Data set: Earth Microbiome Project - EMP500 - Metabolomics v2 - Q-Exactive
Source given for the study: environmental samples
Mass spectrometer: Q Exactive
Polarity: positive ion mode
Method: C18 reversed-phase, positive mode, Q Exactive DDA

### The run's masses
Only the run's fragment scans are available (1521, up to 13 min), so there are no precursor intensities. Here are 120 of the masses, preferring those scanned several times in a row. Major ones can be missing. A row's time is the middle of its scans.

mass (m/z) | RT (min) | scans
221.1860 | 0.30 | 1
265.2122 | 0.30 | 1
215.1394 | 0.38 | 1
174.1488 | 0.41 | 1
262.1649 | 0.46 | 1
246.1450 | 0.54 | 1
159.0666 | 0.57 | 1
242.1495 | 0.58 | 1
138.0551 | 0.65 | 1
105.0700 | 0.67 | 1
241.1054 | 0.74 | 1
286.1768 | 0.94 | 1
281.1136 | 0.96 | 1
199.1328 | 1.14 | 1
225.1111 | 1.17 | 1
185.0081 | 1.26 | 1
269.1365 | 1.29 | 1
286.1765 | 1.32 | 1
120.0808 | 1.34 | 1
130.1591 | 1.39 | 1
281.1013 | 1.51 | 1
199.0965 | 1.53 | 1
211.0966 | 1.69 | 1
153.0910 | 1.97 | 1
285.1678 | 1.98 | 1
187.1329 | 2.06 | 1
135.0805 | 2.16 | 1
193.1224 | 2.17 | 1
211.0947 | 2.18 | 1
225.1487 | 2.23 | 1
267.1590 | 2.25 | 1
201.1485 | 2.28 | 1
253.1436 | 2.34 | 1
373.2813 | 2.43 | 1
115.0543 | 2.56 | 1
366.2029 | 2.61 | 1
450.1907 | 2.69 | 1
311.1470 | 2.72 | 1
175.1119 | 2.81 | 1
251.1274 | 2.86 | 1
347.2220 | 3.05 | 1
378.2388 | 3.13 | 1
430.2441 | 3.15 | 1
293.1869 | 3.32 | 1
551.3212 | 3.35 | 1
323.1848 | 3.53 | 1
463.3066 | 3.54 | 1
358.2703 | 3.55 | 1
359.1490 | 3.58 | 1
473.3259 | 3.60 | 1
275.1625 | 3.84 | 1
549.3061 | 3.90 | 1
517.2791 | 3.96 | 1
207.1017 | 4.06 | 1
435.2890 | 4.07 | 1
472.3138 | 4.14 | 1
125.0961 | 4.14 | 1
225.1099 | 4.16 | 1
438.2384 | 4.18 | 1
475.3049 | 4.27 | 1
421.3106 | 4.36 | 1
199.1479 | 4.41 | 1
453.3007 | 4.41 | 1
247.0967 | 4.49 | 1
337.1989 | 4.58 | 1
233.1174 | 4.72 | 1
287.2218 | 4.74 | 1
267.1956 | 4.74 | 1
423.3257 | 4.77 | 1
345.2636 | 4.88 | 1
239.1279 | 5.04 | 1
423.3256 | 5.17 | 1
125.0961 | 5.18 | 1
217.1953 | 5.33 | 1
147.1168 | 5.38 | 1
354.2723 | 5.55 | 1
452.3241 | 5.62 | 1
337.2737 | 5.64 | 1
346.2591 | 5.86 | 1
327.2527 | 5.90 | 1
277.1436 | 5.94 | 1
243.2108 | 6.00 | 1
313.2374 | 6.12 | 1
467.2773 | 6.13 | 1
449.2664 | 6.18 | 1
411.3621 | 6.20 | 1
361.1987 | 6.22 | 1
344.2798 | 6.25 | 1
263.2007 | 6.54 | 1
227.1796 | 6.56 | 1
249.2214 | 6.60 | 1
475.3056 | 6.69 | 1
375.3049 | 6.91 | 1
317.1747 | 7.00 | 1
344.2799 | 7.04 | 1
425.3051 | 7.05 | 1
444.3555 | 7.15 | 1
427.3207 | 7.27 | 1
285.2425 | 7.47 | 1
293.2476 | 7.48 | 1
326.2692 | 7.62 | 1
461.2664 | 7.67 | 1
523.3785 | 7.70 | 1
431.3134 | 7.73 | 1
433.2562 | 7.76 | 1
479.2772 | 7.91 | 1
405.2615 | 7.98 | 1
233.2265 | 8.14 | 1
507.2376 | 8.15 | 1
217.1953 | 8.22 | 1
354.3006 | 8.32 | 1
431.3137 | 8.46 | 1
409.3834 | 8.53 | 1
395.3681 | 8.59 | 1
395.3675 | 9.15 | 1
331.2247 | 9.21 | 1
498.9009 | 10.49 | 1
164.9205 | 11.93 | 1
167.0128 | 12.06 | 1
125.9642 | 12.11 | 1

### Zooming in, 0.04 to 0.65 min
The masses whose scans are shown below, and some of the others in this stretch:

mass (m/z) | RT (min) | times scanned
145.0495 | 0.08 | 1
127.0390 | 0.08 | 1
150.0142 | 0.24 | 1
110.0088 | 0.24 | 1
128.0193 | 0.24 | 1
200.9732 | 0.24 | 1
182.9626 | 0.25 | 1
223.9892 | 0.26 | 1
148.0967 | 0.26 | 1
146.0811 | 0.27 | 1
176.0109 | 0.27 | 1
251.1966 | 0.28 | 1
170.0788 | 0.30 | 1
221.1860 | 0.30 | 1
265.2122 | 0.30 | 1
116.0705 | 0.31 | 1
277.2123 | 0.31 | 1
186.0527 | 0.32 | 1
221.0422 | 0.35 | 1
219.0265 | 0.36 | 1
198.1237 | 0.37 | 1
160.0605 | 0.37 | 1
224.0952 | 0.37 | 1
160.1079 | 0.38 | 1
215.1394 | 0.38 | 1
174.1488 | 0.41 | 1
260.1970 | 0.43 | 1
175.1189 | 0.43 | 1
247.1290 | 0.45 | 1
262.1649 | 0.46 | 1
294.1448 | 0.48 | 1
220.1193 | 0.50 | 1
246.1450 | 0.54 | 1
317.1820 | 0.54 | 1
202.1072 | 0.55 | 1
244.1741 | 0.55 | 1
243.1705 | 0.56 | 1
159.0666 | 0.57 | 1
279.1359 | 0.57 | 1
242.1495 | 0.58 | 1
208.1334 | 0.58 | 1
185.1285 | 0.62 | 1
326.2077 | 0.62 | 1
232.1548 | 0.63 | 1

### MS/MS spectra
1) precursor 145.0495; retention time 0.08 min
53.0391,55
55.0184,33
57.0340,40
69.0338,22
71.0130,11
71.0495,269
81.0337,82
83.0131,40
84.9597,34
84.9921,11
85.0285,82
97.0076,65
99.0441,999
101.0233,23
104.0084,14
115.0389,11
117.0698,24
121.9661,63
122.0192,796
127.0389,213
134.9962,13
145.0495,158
The ion is C6H9O4+. Estimated probability 1.00.
Peaks:
  m/z 53.0391 C4H5+
  m/z 57.0340 C3H5O+
  m/z 71.0495 C4H7O+
  m/z 81.0337 C5H5O+
  m/z 85.0285 C4H5O2+
  m/z 99.0441 C5H7O2+
  m/z 127.0389 C6H7O3+
  m/z 145.0495 C6H9O4+ precursor

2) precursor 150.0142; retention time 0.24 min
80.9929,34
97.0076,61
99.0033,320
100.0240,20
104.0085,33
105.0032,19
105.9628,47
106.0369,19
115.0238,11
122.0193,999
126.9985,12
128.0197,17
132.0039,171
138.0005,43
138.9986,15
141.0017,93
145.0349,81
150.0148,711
Neutral losses: H2O to 132.0039, CO to 122.0193.

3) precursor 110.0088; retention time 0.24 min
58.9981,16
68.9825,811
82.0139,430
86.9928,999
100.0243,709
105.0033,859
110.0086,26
Probably not a sample metabolite as such: magnesium adduct ion, MgC3H4NO2+. Estimated probability 0.97.

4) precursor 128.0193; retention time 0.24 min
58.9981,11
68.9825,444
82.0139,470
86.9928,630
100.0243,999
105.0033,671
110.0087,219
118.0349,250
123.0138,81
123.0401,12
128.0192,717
Probably not a sample metabolite as such: magnesium adduct ion, MgC3H6NO3+. Estimated probability 0.73.

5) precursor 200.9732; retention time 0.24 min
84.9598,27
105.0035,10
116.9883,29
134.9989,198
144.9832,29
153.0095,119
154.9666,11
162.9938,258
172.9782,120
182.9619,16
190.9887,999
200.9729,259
Probably not a sample metabolite as such: calcium adduct ion, CaC8H3NO3+. Estimated probability 0.88.

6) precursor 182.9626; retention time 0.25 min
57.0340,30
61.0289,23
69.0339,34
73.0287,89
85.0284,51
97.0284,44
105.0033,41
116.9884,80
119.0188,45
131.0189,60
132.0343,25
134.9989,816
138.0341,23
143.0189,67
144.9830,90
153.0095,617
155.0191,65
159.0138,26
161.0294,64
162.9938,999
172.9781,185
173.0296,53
No confident match or formula.

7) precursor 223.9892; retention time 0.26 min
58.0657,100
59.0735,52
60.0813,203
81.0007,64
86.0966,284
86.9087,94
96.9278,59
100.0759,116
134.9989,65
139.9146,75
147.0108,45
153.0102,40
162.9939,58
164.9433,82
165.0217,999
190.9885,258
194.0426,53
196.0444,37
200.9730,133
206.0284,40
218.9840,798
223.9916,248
Not annotated.

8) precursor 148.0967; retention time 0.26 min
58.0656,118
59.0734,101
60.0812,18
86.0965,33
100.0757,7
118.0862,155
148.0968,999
The ion is C6H14NO3+. Estimated probability 1.00. Likely class: Carboxylic acids and derivatives.
Peaks:
  m/z 58.0656 C3H8N+
  m/z 60.0812 C3H10N+
  m/z 86.0965 C5H12N+
  m/z 100.0757 C5H10NO+
  m/z 118.0862 C5H12NO2+
  m/z 148.0968 C6H14NO3+ precursor

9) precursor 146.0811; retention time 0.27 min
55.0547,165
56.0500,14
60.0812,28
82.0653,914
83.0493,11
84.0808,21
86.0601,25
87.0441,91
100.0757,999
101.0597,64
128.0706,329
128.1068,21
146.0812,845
Likely formula C6H11NO3 ([M+H]+, ion C6H12NO3+). Estimated probability 0.97. Likely class: Carboxylic acids and derivatives.
Ranked candidates for C6H11NO3 [M+H]+:
  O=C(O)C1CC(O)CCN1: 18%
  O=C(O)C1CCC(O)CN1: 10%
  none of these: 72%
Peaks:
  m/z 55.0547 C4H7+
  m/z 82.0653 C5H8N+
  m/z 87.0441 C4H7O2+
  m/z 100.0757 C5H10NO+
  m/z 101.0597 C5H9O2+
  m/z 128.0706 C6H10NO2+
  m/z 146.0812 C6H12NO3+ precursor

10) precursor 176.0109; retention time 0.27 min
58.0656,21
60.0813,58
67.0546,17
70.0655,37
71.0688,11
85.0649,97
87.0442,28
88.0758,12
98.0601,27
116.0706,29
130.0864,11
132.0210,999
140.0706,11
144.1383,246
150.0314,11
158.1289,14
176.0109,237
Likely formula C7H7NO2 ([M+K]+, ion C7H7KNO2+). This ion alone may not settle the call. Estimated probability 0.86.
Peaks:
  m/z 132.0210 C6H7KN+
  m/z 176.0109 C7H7KNO2+ precursor

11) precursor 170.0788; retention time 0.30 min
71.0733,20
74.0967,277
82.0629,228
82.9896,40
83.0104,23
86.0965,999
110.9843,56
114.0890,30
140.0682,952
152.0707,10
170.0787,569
The ion is C6H13NNaO3+. This ion alone may not settle the call. Estimated probability 0.98.
Peaks:
  m/z 74.0967 C4H12N+
  m/z 82.0629 C3H9NNa+
  m/z 86.0965 C5H12N+
  m/z 140.0682 C5H11NNaO2+
  m/z 170.0787 C6H13NNaO3+ precursor

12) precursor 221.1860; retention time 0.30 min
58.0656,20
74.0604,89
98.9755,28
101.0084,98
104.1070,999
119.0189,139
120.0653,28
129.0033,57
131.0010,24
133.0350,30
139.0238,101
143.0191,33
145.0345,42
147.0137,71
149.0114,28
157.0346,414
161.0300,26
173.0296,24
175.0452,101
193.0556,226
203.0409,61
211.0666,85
Tentative composition C10H25N2O3+. This ion alone may not settle the call. Estimated probability 0.58.
Peaks:
  m/z 74.0604 C3H8NO+
  m/z 104.1070 C5H14NO+

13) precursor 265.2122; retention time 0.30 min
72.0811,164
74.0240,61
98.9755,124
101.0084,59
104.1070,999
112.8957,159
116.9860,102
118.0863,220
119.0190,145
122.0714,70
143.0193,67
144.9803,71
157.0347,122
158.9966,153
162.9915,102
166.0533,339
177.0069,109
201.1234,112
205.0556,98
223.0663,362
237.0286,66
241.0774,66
By mass alone: 122.0714 C6H8N3+, 118.0863 C5H12NO2+, 104.1070 C5H14NO+, 72.0811 C4H10N+.

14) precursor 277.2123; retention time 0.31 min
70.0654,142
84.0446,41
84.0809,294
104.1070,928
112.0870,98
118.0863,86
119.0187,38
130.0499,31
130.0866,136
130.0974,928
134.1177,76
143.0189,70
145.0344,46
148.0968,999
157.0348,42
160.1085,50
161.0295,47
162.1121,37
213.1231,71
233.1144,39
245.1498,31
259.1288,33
Tentative composition C13H29N2O4+. Estimated probability 0.54.
Peaks:
  m/z 70.0654 C4H8N+
  m/z 84.0446 C4H6NO+
  m/z 84.0809 C5H10N+
  m/z 104.1070 C5H14NO+
  m/z 118.0863 C5H12NO2+
  m/z 130.0866 C6H12NO2+
  m/z 134.1177 C6H16NO2+
  m/z 148.0968 C6H14NO3+

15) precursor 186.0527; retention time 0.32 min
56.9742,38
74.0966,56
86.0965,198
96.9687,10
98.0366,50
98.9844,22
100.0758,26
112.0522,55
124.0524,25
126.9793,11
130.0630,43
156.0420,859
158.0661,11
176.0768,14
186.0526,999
The ion is C6H13KNO3+. This ion alone may not settle the call. Estimated probability 0.98.
Peaks:
  m/z 56.9742 H2KO+
  m/z 74.0966 C4H12N+
  m/z 86.0965 C5H12N+
  m/z 98.0366 C3H9KN+
  m/z 112.0522 C4H11KN+
  m/z 156.0420 C5H11KNO2+
  m/z 186.0526 C6H13KNO3+ precursor

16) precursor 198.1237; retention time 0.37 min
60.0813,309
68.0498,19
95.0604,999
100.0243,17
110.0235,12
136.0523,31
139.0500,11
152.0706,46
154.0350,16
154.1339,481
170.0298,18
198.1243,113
The ion is C9H16N3O2+. Estimated probability 1.00. Likely class: Carboxylic acids and derivatives.
Peaks:
  m/z 60.0813 C3H10N+
  m/z 95.0604 C5H7N2+
  m/z 152.0706 C8H10NO2+
  m/z 154.1339 C8H16N3+
  m/z 198.1243 C9H16N3O2+ precursor

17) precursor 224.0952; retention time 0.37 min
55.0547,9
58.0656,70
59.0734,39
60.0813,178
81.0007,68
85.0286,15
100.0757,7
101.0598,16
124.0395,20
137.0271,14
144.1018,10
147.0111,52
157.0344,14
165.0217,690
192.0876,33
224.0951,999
Formula only (level 4): C8H17NO4S, [M+H]+.
Peaks:
  m/z 58.0656 C3H8N+
  m/z 60.0813 C3H10N+
  m/z 81.0007 CH5O2S+
  m/z 147.0111 C5H7O3S+
  m/z 165.0217 C5H9O4S+
  m/z 224.0951 C8H18NO4S+ precursor

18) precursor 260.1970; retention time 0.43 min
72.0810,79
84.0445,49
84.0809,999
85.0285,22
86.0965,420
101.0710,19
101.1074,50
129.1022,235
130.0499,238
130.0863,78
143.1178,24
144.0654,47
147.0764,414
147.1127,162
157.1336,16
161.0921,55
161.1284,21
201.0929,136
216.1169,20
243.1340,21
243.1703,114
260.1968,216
Likely formula C12H25N3O3 ([M+H]+, ion C12H26N3O3+). Estimated probability 0.96.
Peaks:
  m/z 72.0810 C4H10N+
  m/z 84.0445 C4H6NO+
  m/z 84.0809 C5H10N+
  m/z 86.0965 C5H12N+
  m/z 101.1074 C5H13N2+
  m/z 129.1022 C6H13N2O+
  m/z 130.0499 C5H8NO3+
  m/z 130.0863 C6H12NO2+
  m/z 144.0654 C6H10NO3+
  m/z 147.0764 C5H11N2O3+
  m/z 161.0921 C6H13N2O3+
  m/z 243.1703 C12H23N2O3+
  m/z 260.1968 C12H26N3O3+ precursor

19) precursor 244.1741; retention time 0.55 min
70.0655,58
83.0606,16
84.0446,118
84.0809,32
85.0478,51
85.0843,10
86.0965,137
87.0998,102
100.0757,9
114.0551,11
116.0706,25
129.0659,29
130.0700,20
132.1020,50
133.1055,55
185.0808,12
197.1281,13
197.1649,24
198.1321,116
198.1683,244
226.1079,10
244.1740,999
Neutral losses: CH2O2 to 198.1683, C2H6O to 198.1321. By mass alone: 86.0965 C5H12N+, 84.0809 C5H10N+, 84.0446 C4H6NO+, 70.0655 C4H8N+.

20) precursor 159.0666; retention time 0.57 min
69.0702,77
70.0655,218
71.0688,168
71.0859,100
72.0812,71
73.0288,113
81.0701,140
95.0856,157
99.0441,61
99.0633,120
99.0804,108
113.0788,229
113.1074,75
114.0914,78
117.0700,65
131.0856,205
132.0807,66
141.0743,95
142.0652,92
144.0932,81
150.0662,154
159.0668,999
By mass alone: 142.0652 C10H8N+, 117.0700 C9H9+, 99.0804 C6H11O+, 99.0441 C5H7O2+, 95.0856 C7H11+, 81.0701 C6H9+, 73.0288 C3H5O2+, 71.0859 C5H11+, 69.0702 C5H9+.

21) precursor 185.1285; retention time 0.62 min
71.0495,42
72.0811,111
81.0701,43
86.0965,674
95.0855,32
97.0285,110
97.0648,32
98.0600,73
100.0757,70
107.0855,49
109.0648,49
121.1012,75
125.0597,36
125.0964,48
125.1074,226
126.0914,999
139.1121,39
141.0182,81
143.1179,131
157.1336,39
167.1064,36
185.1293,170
Likely formula C9H16N2O2 ([M+H]+, ion C9H17N2O2+). Estimated probability 0.77.
Ranked candidates for C9H16N2O2 [M+H]+:
  N-[3-(2-oxopyrrolidin-1-yl)propyl]acetamide, CC(=O)NCCCN1CCCC1=O: 21%
  N-(4-acetamidobutyl)prop-2-enamide, C=CC(=O)NCCCCNC(C)=O (in silico): 3%
  none of these: 76%
Peaks:
  m/z 71.0495 C4H7O+
  m/z 72.0811 C4H10N+
  m/z 81.0701 C6H9+
  m/z 86.0965 C5H12N+
  m/z 97.0285 C5H5O2+
  m/z 98.0600 C5H8NO+
  m/z 100.0757 C5H10NO+
  m/z 107.0855 C8H11+
  m/z 109.0648 C7H9O+
  m/z 125.0964 C8H13O+
  m/z 125.1074 C7H13N2+
  m/z 126.0914 C7H12NO+
  m/z 143.1179 C7H15N2O+
  m/z 185.1293 C9H17N2O2+ precursor

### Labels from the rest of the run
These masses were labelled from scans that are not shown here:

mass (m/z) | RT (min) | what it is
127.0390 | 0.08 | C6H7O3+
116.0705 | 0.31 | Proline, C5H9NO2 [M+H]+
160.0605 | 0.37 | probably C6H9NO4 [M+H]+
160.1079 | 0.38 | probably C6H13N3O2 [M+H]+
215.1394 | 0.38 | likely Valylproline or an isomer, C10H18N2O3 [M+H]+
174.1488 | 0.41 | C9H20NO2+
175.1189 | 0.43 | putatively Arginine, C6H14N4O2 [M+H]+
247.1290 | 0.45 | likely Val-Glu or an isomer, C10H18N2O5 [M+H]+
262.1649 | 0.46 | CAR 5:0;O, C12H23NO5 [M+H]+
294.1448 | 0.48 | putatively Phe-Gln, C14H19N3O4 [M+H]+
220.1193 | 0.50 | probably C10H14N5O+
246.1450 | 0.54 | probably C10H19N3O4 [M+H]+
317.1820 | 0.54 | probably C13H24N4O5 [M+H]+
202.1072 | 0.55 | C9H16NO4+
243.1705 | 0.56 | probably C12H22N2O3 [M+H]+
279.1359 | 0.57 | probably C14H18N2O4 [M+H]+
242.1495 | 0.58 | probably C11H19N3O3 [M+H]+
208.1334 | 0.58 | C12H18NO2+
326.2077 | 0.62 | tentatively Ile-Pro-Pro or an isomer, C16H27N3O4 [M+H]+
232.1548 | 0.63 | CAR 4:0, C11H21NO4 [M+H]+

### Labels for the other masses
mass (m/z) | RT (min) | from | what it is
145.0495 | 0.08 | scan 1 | C6H9O4+
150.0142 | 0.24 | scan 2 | no label
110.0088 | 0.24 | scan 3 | probably a magnesium adduct ion
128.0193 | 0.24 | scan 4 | probably a magnesium adduct ion
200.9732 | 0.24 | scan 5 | probably a calcium adduct ion
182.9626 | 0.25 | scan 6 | no label
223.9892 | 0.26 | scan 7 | no label
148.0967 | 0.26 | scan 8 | C6H14NO3+
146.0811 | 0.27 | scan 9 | probably C6H11NO3 [M+H]+
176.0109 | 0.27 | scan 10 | probably C7H7NO2 [M+K]+
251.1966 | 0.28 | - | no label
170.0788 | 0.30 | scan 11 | probably C6H13NNaO3+
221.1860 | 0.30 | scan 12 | tentatively C10H25N2O3+
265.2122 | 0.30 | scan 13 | no label
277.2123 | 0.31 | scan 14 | tentatively C13H29N2O4+
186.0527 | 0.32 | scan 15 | probably C6H13KNO3+
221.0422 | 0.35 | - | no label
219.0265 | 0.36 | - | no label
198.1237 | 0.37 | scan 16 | C9H16N3O2+
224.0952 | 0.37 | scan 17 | probably C8H17NO4S [M+H]+
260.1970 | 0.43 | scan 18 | probably C12H25N3O3 [M+H]+
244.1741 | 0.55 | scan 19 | no label
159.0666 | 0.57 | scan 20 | no label
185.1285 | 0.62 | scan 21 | probably C9H16N2O2 [M+H]+